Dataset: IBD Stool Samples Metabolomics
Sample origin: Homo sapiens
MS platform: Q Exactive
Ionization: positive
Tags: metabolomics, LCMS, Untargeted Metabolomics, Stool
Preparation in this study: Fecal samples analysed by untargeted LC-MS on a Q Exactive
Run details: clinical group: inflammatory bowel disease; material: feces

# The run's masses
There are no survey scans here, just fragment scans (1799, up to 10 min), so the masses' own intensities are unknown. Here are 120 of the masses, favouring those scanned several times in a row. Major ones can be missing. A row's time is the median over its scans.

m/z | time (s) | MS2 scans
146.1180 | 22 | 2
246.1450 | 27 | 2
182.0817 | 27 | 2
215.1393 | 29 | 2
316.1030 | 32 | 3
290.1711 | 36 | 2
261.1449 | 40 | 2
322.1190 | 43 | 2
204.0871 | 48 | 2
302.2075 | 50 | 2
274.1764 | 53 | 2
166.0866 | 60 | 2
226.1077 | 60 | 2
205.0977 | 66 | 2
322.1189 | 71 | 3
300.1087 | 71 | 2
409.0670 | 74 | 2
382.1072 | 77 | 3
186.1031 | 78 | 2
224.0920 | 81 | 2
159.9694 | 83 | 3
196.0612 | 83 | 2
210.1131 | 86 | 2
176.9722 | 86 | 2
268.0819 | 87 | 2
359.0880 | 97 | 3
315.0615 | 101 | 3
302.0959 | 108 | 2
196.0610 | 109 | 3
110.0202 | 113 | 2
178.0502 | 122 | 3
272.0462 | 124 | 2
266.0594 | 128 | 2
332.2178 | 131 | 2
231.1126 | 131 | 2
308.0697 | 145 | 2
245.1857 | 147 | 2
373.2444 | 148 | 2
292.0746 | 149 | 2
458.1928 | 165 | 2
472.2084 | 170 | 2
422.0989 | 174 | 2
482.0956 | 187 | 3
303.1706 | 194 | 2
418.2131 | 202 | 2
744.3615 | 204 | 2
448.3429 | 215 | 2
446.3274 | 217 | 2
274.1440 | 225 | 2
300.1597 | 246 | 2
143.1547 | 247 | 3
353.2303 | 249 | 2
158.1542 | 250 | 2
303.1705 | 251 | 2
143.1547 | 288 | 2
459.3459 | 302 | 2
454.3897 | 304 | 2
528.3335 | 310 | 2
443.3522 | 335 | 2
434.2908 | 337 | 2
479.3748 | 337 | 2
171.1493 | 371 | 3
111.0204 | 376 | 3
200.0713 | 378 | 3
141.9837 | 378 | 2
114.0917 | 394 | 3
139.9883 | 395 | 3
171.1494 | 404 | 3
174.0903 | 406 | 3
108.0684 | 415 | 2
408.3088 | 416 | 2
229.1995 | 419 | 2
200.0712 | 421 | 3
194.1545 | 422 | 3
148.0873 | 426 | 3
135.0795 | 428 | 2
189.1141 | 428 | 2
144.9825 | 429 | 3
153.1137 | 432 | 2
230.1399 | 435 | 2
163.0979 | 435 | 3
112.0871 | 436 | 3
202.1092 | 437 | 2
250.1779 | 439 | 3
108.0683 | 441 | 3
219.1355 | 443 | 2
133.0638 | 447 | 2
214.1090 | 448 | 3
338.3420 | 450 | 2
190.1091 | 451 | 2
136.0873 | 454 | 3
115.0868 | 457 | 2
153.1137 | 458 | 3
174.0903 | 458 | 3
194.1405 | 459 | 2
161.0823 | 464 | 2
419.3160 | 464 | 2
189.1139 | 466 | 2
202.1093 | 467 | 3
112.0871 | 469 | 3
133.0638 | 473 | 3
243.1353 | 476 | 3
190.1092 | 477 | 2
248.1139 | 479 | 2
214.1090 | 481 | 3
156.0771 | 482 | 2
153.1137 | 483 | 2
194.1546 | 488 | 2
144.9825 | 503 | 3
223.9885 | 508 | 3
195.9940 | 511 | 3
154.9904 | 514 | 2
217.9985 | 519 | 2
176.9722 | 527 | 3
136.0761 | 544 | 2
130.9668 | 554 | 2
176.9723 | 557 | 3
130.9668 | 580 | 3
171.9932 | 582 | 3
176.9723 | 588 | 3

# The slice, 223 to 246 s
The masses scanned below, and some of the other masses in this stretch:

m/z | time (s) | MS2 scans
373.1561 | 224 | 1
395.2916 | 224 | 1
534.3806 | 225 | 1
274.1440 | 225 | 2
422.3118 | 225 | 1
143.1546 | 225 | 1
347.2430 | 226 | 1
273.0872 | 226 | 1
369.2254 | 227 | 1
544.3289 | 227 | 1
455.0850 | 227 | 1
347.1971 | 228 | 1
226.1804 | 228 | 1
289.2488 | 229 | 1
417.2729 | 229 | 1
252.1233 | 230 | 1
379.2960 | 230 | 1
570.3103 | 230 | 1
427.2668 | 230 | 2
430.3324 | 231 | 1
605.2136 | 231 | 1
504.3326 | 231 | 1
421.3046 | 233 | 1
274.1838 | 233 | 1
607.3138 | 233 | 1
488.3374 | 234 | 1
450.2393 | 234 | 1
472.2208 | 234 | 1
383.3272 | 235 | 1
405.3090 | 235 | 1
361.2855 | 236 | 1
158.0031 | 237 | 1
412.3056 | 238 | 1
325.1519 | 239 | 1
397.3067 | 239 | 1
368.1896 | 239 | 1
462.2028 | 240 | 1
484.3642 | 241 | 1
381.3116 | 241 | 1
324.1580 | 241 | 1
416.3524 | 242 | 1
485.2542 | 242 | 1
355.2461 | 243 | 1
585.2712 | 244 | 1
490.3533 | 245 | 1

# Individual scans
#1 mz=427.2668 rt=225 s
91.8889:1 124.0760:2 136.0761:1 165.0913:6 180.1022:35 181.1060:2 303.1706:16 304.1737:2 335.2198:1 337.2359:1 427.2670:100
The ion is C21H40NaO7+. Another ion of the same compound would help confirm this.

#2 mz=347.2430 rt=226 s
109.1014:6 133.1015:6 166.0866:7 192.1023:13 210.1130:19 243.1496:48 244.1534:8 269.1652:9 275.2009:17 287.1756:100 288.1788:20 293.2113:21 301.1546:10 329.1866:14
The ion is C18H35O6+. This scan alone may not settle the call.

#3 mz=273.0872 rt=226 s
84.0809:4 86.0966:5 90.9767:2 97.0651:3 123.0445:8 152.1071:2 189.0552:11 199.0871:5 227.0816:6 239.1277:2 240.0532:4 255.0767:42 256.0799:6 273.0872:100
Ion C14H13N2O4+, likely [M+H]+ of C14H12N2O4; structure open. (p = 0.85).
Annotated peaks:
- 97.0651: C6H9O+
- 123.0445: C7H7O2+
- 189.0552: C11H9O3+
- 199.0871: C12H11N2O+
- 227.0816: C13H11N2O2+
- 240.0532: C13H8N2O3+•
- 255.0767: C14H11N2O3+
- 273.0872: C14H13N2O4+ precursor

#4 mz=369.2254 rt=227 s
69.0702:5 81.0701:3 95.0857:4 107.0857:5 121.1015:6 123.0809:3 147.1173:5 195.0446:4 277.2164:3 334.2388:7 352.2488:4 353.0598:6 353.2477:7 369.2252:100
The ion is C18H34NaO6+. Another ion of the same compound would help confirm this. (p = 0.98).
Annotated peaks:
- 69.0702: C5H9+
- 81.0701: C6H9+
- 95.0857: C7H11+
- 107.0857: C8H11+
- 121.1015: C9H13+
- 123.0809: C8H11O+
- 147.1173: C11H15+
- 277.2164: C18H29O2+
- 369.2252: C18H34NaO6+ precursor

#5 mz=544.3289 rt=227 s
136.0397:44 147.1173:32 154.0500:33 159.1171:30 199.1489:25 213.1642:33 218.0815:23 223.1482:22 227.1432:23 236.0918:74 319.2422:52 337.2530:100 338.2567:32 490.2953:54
Ion C31H46NO7+, likely [M+H]+ of C31H45NO7; structure open. (p = 0.91).
Structure candidates for C31H45NO7 [M+H]+, most likely first:
- CC(CCC(=O)Nc1ccc(O)c(C(=O)O)c1)C1CCC2C3C(O)CC4CC(O)CCC4(C)C3CC(O)C12C (in silico) (17%)
- other (83%)
Annotated peaks:
- 136.0397: C7H6NO2+
- 147.1173: C11H15+
- 154.0500: C7H8NO3+
- 159.1171: C12H15+
- 199.1489: C15H19+
- 213.1642: C16H21+
- 218.0815: C12H12NO3+
- 223.1482: C17H19+
- 227.1432: C16H19O+
- 236.0918: C12H14NO4+
- 319.2422: C24H31+
- 337.2530: C24H33O+
- 490.2953: C31H40NO4+

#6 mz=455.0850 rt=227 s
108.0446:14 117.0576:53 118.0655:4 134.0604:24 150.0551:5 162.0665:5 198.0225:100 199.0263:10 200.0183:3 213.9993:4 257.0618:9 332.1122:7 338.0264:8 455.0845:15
By mass alone: 108.0446 C6H6NO+. Formula candidates: C21H19N4O4S2+, score 0.37. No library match.

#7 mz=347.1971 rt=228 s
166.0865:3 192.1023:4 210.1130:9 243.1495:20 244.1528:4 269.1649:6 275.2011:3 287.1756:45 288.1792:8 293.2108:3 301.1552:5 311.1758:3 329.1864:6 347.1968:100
Ion formula probably C19H27N2O4+. (p = 0.71).
Annotated peaks:
- 166.0865: C9H12NO2+
- 192.1023: C11H14NO2+
- 210.1130: C11H16NO3+
- 243.1495: C15H19N2O+
- 269.1649: C17H21N2O+
- 275.2011: C18H27O2+
- 287.1756: C17H23N2O2+
- 301.1552: C17H21N2O3+
- 311.1758: C19H23N2O2+
- 329.1864: C19H25N2O3+
- 347.1968: C19H27N2O4+ precursor

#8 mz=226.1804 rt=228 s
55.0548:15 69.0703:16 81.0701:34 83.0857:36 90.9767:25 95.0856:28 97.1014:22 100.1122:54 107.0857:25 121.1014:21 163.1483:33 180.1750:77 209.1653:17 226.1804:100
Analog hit: FA 13:1;O2 | [M+H-H2O]+ | delta -0.9840 | +HN -O. Ion formula C13H24NO2+. The link is tentative.
Annotated peaks:
- 55.0548: C4H7+
- 69.0703: C5H9+
- 81.0701: C6H9+
- 83.0857: C6H11+
- 95.0856: C7H11+
- 97.1014: C7H13+
- 107.0857: C8H11+
- 121.1014: C9H13+
- 163.1483: C12H19+
- 180.1750: C12H22N+
- 226.1804: C13H24NO2+ precursor

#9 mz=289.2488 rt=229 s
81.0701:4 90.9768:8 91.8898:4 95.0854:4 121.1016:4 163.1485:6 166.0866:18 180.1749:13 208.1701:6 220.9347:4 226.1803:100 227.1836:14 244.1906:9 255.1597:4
Ion formula probably C15H33N2O3+. (p = 0.61).
Annotated peaks:
- 95.0854: C7H11+
- 163.1485: C12H19+
- 180.1749: C12H22N+
- 208.1701: C13H22NO+
- 226.1803: C13H24NO2+
- 244.1906: C13H26NO3+

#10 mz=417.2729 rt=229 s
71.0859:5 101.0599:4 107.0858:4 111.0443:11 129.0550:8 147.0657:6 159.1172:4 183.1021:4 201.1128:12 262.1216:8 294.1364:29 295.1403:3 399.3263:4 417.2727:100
The ion is C22H38N2NaO4+. Another ion of the same compound would help confirm this. (p = 0.94).
Annotated peaks:
- 71.0859: C5H11+
- 101.0599: C5H9O2+
- 107.0858: C8H11+
- 111.0443: C6H7O2+
- 129.0550: C6H9O3+
- 147.0657: C6H11O4+
- 159.1172: C12H15+
- 183.1021: C10H15O3+
- 201.1128: C10H17O4+
- 417.2727: C22H38N2NaO4+ precursor

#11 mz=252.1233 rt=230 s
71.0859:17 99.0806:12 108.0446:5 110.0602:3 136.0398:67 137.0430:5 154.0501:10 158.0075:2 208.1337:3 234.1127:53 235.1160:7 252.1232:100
Ion C13H18NO4+, likely [M+H]+ of C13H17NO4; structure open. (p = 0.99). Class: Benzene and substituted derivatives.
Structure candidates for C13H17NO4 [M+H]+, most likely first:
- 2-hydroxy-5-(3-methylpentanoylamino)benzoic acid, CCC(C)CC(=O)Nc1ccc(O)c(C(=O)O)c1 (18%)
- 5-(hexanoylamino)-2-hydroxybenzoic acid, CCCCCC(=O)Nc1ccc(O)c(C(=O)O)c1 (14%)
- other (68%)
Annotated peaks:
- 71.0859: C5H11+
- 99.0806: C6H11O+
- 108.0446: C6H6NO+
- 110.0602: C6H8NO+
- 136.0398: C7H6NO2+
- 154.0501: C7H8NO3+
- 208.1337: C12H18NO2+
- 234.1127: C13H16NO3+
- 252.1232: C13H18NO4+ precursor

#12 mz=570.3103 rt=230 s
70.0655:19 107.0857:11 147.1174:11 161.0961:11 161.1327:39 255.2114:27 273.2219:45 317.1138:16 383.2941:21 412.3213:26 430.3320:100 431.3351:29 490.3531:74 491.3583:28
Ion C29H48NO8S+, likely [M+H]+ of C29H47NO8S; structure open. (p = 0.89).
Annotated peaks:
- 70.0655: C4H8N+
- 107.0857: C8H11+
- 147.1174: C11H15+
- 161.0961: C11H13O+
- 161.1327: C12H17+
- 255.2114: C19H27+
- 273.2219: C19H29O+
- 383.2941: C26H39O2+
- 412.3213: C27H42NO2+
- 430.3320: C27H44NO3+
- 490.3531: C29H48NO5+

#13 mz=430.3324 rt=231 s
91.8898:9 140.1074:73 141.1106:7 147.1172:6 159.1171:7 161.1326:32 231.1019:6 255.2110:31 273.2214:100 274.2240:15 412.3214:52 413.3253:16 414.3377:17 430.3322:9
The ion is C27H44NO3+. (p = 1.00). Class: Steroids and steroid derivatives.
Annotated peaks:
- 140.1074: C8H14NO+
- 147.1172: C11H15+
- 159.1171: C12H15+
- 161.1326: C12H17+
- 231.1019: C14H15O3+
- 255.2110: C19H27+
- 273.2214: C19H29O+
- 412.3214: C27H42NO2+
- 430.3322: C27H44NO3+ precursor

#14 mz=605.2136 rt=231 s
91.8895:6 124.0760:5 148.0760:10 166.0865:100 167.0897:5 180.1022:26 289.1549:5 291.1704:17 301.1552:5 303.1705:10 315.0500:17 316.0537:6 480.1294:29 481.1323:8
Ion formula probably C32H33N2O10+. (p = 0.53).
Annotated peaks:
- 124.0760: C7H10NO+
- 148.0760: C9H10NO+
- 166.0865: C9H12NO2+
- 180.1022: C10H14NO2+
- 289.1549: C16H21N2O3+
- 291.1704: C16H23N2O3+
- 301.1552: C17H21N2O3+
- 303.1705: C17H23N2O3+
- 315.0500: C16H11O7+
- 480.1294: C25H22NO9+

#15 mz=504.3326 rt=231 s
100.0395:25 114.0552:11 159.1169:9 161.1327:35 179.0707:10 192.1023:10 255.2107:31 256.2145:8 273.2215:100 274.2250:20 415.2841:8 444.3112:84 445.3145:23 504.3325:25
The ion is C29H46NO6+. (p = 1.00). Class: Steroids and steroid derivatives.
Annotated peaks:
- 100.0395: C4H6NO2+
- 114.0552: C5H8NO2+
- 159.1169: C12H15+
- 161.1327: C12H17+
- 179.0707: C10H11O3+
- 192.1023: C11H14NO2+
- 255.2107: C19H27+
- 273.2215: C19H29O+
- 415.2841: C26H39O4+
- 444.3112: C27H42NO4+
- 504.3325: C29H46NO6+ precursor

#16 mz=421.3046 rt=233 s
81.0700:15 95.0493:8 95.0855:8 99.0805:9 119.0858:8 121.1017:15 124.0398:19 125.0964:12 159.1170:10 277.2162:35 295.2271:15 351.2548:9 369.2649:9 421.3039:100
Ion C22H42N2NaO4+, likely [M+Na]+ of C22H42N2O4; structure open. Another ion of the same compound would help confirm this. (p = 0.74).
Annotated peaks:
- 81.0700: C6H9+
- 95.0493: C6H7O+
- 95.0855: C7H11+
- 99.0805: C6H11O+
- 119.0858: C9H11+
- 121.1017: C9H13+
- 124.0398: C6H6NO2+
- 125.0964: C8H13O+
- 159.1170: C12H15+
- 277.2162: C18H29O2+
- 295.2271: C18H31O3+
- 351.2548: C21H35O4+
- 421.3039: C22H42N2NaO4+ precursor

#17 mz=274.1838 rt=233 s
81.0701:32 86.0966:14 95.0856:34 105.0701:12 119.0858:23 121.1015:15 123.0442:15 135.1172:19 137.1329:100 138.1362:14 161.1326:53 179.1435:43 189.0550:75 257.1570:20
Ion formula probably C14H28NO2S+. (p = 0.78).
Annotated peaks:
- 81.0701: C6H9+
- 86.0966: C5H12N+
- 95.0856: C7H11+
- 105.0701: C8H9+
- 119.0858: C9H11+
- 121.1015: C9H13+
- 123.0442: C7H7O2+
- 135.1172: C10H15+
- 137.1329: C10H17+
- 161.1326: C12H17+
- 179.1435: C12H19O+
- 257.1570: C14H25O2S+

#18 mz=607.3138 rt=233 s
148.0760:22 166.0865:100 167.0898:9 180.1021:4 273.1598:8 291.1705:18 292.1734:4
Ion formula probably C33H43N4O7+. (p = 0.88).
Annotated peaks:
- 148.0760: C9H10NO+
- 166.0865: C9H12NO2+
- 273.1598: C16H21N2O2+
- 291.1705: C16H23N2O3+

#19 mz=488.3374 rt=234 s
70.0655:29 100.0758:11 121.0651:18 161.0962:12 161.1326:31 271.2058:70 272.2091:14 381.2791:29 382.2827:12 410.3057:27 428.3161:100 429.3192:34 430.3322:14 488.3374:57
Ion C29H46NO5+, likely [M+H]+ of C29H45NO5; structure open. (p = 0.95).
Annotated peaks:
- 70.0655: C4H8N+
- 100.0758: C5H10NO+
- 121.0651: C8H9O+
- 161.0962: C11H13O+
- 161.1326: C12H17+
- 271.2058: C19H27O+
- 381.2791: C26H37O2+
- 410.3057: C27H40NO2+
- 428.3161: C27H42NO3+
- 430.3322: C27H44NO3+
- 488.3374: C29H46NO5+ precursor

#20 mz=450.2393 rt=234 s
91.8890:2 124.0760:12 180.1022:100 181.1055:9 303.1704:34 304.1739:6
Ion C26H32N3O4+; neutral C26H31N3O4, RDBE 13; structure open.
Annotated peaks:
- 124.0760: C7H10NO+
- 180.1022: C10H14NO2+
- 303.1704: C17H23N2O3+

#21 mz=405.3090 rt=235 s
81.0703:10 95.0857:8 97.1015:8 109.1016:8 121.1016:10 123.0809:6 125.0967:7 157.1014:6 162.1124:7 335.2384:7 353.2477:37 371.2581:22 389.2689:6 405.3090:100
Ion C22H42N2NaO3+, likely [M+Na]+ of C22H42N2O3; structure open. Another ion of the same compound would help confirm this. (p = 0.92).
Annotated peaks:
- 81.0703: C6H9+
- 95.0857: C7H11+
- 97.1015: C7H13+
- 109.1016: C8H13+
- 121.1016: C9H13+
- 123.0809: C8H11O+
- 125.0967: C8H13O+
- 157.1014: C12H13+
- 162.1124: C7H16NO3+
- 405.3090: C22H42N2NaO3+ precursor

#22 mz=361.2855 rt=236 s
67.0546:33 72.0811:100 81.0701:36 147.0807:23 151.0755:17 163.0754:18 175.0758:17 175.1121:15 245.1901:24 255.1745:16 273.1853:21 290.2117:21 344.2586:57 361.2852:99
Ion formula probably C22H37N2O2+. (p = 0.52).
Annotated peaks:
- 67.0546: C5H7+
- 72.0811: C4H10N+
- 81.0701: C6H9+
- 147.0807: C10H11O+
- 151.0755: C9H11O2+
- 163.0754: C10H11O2+
- 175.0758: C11H11O2+
- 175.1121: C12H15O+
- 245.1901: C17H25O+
- 273.1853: C18H25O2+
- 290.2117: C18H28NO2+
- 344.2586: C22H34NO2+
- 361.2852: C22H37N2O2+ precursor

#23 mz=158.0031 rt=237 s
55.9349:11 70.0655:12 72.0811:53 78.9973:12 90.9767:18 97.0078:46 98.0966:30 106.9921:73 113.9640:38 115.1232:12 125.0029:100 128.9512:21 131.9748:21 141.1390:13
No formula scored well. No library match.

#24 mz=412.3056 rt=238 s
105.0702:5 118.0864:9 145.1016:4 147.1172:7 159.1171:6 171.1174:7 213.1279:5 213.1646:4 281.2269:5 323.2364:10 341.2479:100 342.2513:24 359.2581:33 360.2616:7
The ion is C23H42NO5+. (p = 1.00). Class: Steroids and steroid derivatives.
Annotated peaks:
- 105.0702: C8H9+
- 145.1016: C11H13+
- 147.1172: C11H15+
- 159.1171: C12H15+
- 171.1174: C13H15+
- 213.1279: C15H17O+
- 213.1646: C16H21+
- 281.2269: C21H29+
- 341.2479: C23H33O2+
- 359.2581: C23H35O3+

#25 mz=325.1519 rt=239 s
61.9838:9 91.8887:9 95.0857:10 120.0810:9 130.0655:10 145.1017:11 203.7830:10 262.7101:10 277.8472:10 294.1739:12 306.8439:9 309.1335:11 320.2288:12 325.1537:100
Ion formula probably C17H22N2NaO3+. This scan alone may not settle the call.

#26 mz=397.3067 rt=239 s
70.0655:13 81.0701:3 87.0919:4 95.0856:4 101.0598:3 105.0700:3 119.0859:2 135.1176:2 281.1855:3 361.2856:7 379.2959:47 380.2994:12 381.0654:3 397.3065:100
Ion C22H41N2O4+, likely [M+H]+ of C22H40N2O4; structure open. (p = 0.84).
Annotated peaks:
- 70.0655: C4H8N+
- 81.0701: C6H9+
- 87.0919: C4H11N2+
- 95.0856: C7H11+
- 101.0598: C5H9O2+
- 105.0700: C8H9+
- 119.0859: C9H11+
- 135.1176: C10H15+
- 361.2856: C22H37N2O2+
- 379.2959: C22H39N2O3+
- 397.3065: C22H41N2O4+ precursor

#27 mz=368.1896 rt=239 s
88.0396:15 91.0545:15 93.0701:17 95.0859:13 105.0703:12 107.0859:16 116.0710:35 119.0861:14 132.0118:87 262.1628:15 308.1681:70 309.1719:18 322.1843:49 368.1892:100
Ion C19H30NO4S+, likely [M+H]+ of C19H29NO4S; structure open. (p = 0.90).
Annotated peaks:
- 88.0396: C3H6NO2+
- 91.0545: C7H7+
- 93.0701: C7H9+
- 95.0859: C7H11+
- 105.0703: C8H9+
- 107.0859: C8H11+
- 116.0710: C5H10NO2+
- 119.0861: C9H11+
- 132.0118: C4H6NO2S+
- 262.1628: C16H24NS+
- 308.1681: C17H26NO2S+
- 322.1843: C18H28NO2S+
- 368.1892: C19H30NO4S+ precursor

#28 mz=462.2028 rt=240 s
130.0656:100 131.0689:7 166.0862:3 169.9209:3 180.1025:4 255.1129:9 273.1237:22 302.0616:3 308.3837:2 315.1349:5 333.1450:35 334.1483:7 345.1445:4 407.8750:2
The ion is C26H28N3O5+. (p = 0.99).
Annotated peaks:
- 130.0656: C9H8N+
- 180.1025: C10H14NO2+
- 255.1129: C15H15N2O2+
- 273.1237: C15H17N2O3+
- 315.1349: C17H19N2O4+
- 333.1450: C17H21N2O5+
- 345.1445: C18H21N2O5+

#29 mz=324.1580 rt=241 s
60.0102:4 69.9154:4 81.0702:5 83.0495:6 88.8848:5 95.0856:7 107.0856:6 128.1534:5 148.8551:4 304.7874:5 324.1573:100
Ion formula probably C18H23NNaO3+. Another ion of the same compound would help confirm this.

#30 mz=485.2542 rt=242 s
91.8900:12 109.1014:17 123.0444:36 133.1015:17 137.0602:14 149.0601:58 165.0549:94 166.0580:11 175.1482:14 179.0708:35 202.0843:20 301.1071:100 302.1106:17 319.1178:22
Ion formula probably C28H37O7+. (p = 0.81).
Annotated peaks:
- 109.1014: C8H13+
- 123.0444: C7H7O2+
- 133.1015: C10H13+
- 137.0602: C8H9O2+
- 149.0601: C9H9O2+
- 165.0549: C9H9O3+
- 175.1482: C13H19+
- 179.0708: C10H11O3+
- 301.1071: C17H17O5+
- 319.1178: C17H19O6+

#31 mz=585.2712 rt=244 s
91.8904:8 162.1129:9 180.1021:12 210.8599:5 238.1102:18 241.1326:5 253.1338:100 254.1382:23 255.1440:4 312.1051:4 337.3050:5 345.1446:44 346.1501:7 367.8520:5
Ion C33H37N4O6+, likely [M+H]+ of C33H36N4O6; structure open. (p = 0.90). Class: Tetrapyrroles and derivatives.
Structure candidates for C33H36N4O6 [M+H]+, most likely first:
- C=CC1=C(C)C(=Cc2[nH]c(Cc3[nH]c(C=C4NC(=O)C(C)=C4CCC(=O)O)c(CCC(=O)O)c3C)c(C)c2C=C)NC1=O (14%)
- C=CC1=C(C)C(=O)NC1=Cc1[nH]c(Cc2[nH]c(C=C3NC(=O)C(C)=C3CCC(=O)O)c(CCC(=O)O)c2C)c(C=C)c1C (7%)
- C=C=c1c(C)c(O)[nH]c1=Cc1[nH]c(Cc2[nH]c(C=c3[nH]c(O)c(C)c3=CCC(=O)O)c(CCC(=O)O)c2C)c(C)c1C=C (4%)
- other (75%)
Annotated peaks:
- 162.1129: C7H16NO3+
- 180.1021: C10H14NO2+
- 238.1102: C15H14N2O+•
- 253.1338: C16H17N2O+
- 345.1446: C18H21N2O5+

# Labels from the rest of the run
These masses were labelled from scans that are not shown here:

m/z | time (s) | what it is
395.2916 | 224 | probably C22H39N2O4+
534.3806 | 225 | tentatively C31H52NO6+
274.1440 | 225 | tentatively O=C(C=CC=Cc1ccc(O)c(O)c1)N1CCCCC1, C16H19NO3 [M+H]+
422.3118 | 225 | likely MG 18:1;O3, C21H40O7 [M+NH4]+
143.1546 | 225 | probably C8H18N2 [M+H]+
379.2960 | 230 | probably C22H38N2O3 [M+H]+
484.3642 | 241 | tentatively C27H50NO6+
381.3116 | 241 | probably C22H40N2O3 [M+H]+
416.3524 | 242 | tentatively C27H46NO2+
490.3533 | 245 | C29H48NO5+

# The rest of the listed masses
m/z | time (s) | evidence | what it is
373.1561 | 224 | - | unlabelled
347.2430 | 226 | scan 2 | probably C18H35O6+
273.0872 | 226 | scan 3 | probably C14H12N2O4 [M+H]+
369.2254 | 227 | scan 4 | probably C18H34NaO6+
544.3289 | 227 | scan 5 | probably C31H45NO7 [M+H]+
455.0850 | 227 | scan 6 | unlabelled
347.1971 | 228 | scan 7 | tentatively C19H27N2O4+
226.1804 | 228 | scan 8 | C13H24NO2+
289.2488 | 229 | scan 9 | tentatively C15H33N2O3+
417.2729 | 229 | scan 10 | probably C22H38N2NaO4+
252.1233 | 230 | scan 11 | probably C13H17NO4 [M+H]+
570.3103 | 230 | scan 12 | probably C29H47NO8S [M+H]+
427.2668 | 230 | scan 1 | probably C21H40NaO7+
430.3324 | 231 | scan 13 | C27H44NO3+
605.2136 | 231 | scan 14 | tentatively C32H33N2O10+
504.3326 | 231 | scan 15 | C29H46NO6+
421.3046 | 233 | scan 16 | probably C22H42N2O4 [M+Na]+
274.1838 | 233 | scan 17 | tentatively C14H28NO2S+
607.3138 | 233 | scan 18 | tentatively C33H43N4O7+
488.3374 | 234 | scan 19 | probably C29H45NO5 [M+H]+
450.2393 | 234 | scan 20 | C26H32N3O4+
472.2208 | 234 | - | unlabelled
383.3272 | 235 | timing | probably [M+H]+ of the molecule that gives 405.3090 (C22H42N2O3)
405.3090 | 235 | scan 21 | probably C22H42N2O3 [M+Na]+
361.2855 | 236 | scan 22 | tentatively C22H37N2O2+
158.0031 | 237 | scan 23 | unlabelled
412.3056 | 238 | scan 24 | C23H42NO5+
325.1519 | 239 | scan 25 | tentatively C17H22N2NaO3+
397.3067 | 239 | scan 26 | probably C22H40N2O4 [M+H]+
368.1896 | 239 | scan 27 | probably C19H29NO4S [M+H]+
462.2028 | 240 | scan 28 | C26H28N3O5+
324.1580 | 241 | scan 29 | tentatively C18H23NNaO3+
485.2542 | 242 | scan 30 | tentatively C28H37O7+
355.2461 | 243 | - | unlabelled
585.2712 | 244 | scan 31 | probably C33H36N4O6 [M+H]+

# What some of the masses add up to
- At 235 s, 2 masses probably come from one molecule, C22H42N2O3: 405.3090 [M+Na]+ and 383.3272 [M+H]+.